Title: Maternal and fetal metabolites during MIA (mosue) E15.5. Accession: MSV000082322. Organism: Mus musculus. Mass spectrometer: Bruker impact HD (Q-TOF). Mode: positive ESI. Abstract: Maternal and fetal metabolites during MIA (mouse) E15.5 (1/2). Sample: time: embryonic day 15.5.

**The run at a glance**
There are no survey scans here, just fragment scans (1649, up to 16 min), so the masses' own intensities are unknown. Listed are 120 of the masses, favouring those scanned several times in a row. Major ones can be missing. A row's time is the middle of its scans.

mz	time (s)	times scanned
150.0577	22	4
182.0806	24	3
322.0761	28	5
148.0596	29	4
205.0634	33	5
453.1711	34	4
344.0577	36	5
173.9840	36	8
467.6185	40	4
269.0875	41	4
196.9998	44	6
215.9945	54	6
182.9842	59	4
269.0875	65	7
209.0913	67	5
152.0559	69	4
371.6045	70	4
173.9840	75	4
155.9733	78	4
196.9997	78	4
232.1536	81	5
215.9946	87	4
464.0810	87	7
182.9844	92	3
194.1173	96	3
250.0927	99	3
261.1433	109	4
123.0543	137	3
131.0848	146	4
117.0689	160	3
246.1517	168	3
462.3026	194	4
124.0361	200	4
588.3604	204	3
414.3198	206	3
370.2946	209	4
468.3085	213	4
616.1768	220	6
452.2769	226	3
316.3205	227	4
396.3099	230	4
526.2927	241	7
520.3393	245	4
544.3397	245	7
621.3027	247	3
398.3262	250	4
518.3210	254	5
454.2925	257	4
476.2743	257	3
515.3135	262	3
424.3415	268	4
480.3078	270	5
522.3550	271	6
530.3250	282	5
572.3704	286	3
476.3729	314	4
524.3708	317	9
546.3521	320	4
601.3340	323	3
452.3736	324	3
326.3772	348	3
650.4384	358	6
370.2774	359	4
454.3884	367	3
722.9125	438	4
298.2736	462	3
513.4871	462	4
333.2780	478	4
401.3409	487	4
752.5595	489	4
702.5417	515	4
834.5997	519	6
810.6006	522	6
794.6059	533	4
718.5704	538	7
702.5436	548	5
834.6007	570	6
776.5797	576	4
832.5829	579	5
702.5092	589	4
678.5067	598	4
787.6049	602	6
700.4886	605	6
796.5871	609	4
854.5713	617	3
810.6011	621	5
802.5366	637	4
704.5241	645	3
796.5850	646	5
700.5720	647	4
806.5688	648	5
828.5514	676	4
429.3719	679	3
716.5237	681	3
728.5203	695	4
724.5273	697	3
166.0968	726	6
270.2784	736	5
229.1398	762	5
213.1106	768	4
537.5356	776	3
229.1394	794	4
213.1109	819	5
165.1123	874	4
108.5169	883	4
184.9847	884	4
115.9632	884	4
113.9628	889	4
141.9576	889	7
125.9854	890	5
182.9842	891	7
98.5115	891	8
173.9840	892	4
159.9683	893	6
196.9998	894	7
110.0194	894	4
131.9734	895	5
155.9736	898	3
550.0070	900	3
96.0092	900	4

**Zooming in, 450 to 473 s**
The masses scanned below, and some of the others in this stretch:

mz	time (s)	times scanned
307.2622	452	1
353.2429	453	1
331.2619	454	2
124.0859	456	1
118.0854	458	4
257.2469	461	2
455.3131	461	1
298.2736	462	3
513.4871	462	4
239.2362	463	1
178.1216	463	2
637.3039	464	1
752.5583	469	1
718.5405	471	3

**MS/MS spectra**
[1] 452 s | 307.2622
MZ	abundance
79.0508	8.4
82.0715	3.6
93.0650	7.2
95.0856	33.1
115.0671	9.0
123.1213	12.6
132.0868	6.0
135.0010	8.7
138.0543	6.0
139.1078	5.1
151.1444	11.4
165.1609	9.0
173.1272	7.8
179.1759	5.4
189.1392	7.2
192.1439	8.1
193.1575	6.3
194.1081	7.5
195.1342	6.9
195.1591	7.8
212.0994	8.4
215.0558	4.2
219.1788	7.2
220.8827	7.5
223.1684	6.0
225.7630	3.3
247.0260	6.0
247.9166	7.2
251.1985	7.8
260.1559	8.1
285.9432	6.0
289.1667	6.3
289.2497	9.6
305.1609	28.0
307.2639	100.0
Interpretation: Losses from the precursor: H2O to 289.2497, C4H8 to 251.1985. Low-mass fragments fit 95.0856 C7H11+.

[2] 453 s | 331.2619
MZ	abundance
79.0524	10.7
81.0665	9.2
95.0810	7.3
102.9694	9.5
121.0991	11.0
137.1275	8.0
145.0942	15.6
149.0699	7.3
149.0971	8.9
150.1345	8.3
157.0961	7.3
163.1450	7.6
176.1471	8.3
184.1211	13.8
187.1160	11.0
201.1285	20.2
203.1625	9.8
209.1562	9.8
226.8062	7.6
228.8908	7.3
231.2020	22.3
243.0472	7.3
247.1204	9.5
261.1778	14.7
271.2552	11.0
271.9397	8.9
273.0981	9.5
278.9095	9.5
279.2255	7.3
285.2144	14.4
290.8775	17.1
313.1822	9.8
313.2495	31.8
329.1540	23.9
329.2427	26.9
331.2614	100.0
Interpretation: Composition C22H35O2+; not identified further. Some main peaks are unassigned, so the spectrum may be mixed.

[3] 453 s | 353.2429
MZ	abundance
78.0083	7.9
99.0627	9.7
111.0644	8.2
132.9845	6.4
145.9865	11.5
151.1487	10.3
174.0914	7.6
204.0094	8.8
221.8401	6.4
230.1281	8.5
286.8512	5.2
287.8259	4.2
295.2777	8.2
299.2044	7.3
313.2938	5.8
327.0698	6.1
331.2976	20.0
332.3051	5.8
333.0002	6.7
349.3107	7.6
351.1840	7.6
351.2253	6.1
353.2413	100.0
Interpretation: Composition C22H34NaO2+; not identified further. Another ion of the same compound would help confirm this.

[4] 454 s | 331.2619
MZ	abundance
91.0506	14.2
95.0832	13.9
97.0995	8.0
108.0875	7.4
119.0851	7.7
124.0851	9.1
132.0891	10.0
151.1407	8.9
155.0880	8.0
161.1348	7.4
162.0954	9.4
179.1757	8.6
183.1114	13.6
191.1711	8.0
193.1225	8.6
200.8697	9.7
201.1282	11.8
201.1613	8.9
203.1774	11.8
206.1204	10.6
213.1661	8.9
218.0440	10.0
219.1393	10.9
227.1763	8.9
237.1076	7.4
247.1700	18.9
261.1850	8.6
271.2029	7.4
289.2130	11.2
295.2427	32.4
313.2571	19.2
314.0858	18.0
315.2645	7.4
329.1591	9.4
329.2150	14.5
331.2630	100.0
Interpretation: Assigned product ions: 289.2130 C19H29O2+, 203.1774 C15H23+, 193.1225 C12H17O2+. Composition C22H35O2+; not identified further.

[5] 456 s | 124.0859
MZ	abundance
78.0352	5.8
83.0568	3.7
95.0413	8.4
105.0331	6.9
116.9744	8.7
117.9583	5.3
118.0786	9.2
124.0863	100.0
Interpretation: Ion formula probably C6H10N3+. This scan alone may not settle the call.

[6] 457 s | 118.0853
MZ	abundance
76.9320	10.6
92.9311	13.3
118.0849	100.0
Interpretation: Ion formula probably C5H12NO2+. This scan alone may not settle the call.

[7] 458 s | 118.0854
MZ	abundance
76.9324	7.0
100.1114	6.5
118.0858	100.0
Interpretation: Ion formula probably C5H12NO2+. This scan alone may not settle the call.

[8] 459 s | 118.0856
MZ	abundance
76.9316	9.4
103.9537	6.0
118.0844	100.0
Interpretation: Ion formula probably C5H12NO2+. This scan alone may not settle the call.

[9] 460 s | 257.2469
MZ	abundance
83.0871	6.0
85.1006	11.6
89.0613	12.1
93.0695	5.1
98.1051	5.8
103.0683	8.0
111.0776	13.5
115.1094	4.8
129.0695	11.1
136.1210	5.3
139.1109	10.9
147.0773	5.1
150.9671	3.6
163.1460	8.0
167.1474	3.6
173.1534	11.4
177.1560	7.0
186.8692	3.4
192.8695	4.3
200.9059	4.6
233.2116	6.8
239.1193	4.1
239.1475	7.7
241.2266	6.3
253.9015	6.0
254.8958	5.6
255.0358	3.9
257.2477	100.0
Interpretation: Ion formula probably C16H33O2+. Possibly formed in the source.

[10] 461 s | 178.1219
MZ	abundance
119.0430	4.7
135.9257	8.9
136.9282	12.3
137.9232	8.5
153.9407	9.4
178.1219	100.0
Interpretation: Composition C11H16NO+; not identified further. This scan alone may not settle the call.

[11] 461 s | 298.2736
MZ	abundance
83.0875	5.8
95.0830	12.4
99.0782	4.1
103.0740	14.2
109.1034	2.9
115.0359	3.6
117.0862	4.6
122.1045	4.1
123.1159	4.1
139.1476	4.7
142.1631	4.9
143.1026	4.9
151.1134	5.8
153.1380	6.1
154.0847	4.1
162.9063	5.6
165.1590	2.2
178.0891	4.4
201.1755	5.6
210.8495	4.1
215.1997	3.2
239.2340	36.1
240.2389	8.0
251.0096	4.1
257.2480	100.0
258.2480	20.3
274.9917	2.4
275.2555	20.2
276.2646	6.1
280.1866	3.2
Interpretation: Ion formula probably C18H36NO2+. Another ion of the same compound would help confirm this.

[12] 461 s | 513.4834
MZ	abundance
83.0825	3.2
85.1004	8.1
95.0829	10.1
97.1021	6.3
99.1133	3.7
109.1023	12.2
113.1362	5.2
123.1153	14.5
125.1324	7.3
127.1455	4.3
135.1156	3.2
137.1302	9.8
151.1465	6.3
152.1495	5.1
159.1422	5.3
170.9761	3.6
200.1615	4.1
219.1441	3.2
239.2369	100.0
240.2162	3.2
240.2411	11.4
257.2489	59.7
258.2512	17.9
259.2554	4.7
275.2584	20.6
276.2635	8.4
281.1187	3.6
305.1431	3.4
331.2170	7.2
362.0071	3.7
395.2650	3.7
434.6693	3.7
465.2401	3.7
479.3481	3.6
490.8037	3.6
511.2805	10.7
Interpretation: Composition C32H65O4+; not identified further. This scan alone may not settle the call.

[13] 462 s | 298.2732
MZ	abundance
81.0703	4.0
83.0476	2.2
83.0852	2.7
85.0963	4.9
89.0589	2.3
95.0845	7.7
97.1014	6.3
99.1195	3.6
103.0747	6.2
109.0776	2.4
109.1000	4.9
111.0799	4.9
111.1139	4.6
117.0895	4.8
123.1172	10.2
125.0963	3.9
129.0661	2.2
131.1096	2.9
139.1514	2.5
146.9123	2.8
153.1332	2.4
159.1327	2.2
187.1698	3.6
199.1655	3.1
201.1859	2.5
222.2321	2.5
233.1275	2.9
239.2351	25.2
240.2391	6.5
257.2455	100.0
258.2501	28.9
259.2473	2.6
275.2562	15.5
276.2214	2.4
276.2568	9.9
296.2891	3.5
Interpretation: Peaks explained: 257.2455 C16H33O2+, 239.2351 C16H31O+, 123.1172 C9H15+. Composition C18H36NO2+; not identified further.

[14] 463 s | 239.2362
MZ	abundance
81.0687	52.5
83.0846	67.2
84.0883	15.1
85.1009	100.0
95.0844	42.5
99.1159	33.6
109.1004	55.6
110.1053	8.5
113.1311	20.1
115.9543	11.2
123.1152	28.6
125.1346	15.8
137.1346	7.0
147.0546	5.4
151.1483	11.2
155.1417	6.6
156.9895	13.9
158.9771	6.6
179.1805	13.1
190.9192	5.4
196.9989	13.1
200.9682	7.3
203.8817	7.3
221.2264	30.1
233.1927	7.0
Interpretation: Assigned product ions: 109.1004 C8H13+, 85.1009 C6H13+, 83.0846 C6H11+, 81.0687 C6H9+. Composition C16H31O+; not identified further. Possibly formed in the source.

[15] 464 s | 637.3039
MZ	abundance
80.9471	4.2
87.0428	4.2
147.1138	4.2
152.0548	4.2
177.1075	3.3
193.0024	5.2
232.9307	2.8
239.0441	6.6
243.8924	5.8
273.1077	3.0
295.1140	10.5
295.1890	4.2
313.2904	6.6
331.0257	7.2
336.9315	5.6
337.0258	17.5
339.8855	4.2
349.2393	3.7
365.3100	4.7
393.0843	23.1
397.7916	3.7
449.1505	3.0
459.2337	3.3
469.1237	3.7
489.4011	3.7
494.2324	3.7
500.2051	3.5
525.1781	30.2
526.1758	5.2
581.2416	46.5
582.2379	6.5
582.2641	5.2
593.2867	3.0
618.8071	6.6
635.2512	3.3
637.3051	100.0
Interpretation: Losses from the precursor: C4H8 to 581.2416. Low-mass fragments fit 87.0428 C4H7O2+.

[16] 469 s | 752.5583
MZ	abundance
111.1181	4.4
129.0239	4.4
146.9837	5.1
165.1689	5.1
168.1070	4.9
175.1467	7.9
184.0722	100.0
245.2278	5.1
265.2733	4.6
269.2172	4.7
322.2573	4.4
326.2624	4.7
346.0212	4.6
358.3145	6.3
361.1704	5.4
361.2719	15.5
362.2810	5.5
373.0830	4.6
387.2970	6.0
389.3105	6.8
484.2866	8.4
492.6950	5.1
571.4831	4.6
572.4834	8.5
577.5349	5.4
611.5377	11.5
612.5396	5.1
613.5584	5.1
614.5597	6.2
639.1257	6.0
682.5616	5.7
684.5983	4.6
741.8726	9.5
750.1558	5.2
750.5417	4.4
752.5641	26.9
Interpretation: Ion formula probably C43H79NO7P+. Likely class: Glycerophospholipids.

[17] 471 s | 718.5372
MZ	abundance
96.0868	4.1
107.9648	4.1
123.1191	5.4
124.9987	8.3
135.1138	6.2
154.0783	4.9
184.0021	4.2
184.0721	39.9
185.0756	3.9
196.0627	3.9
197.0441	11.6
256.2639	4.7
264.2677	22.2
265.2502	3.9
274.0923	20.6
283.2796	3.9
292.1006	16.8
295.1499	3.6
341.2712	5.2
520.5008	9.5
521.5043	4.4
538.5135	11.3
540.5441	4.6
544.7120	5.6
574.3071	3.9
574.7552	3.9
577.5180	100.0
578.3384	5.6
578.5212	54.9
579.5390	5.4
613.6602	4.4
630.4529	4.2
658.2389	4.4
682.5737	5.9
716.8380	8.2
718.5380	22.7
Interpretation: Composition C39H77NO8P+; not identified further. Likely class: Glycerophospholipids.

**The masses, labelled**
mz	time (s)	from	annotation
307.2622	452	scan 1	unknown
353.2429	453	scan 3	probably C22H34NaO2+
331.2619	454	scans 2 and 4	probably C22H35O2+ (the spectrum may be mixed)
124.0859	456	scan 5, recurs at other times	tentatively C6H10N3+ (perhaps background, or a peak's tail)
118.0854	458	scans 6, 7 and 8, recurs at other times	tentatively C5H12NO2+ (perhaps background, or a peak's tail)
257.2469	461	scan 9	tentatively C16H33O2+
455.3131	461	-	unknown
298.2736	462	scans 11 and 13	tentatively C18H36NO2+
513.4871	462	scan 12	probably C32H65O4+
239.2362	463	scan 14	C16H31O+
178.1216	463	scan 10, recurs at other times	probably C11H16NO+ (perhaps background, or a peak's tail)
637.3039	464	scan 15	unknown
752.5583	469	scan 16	tentatively C43H79NO7P+
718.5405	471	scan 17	C39H77NO8P+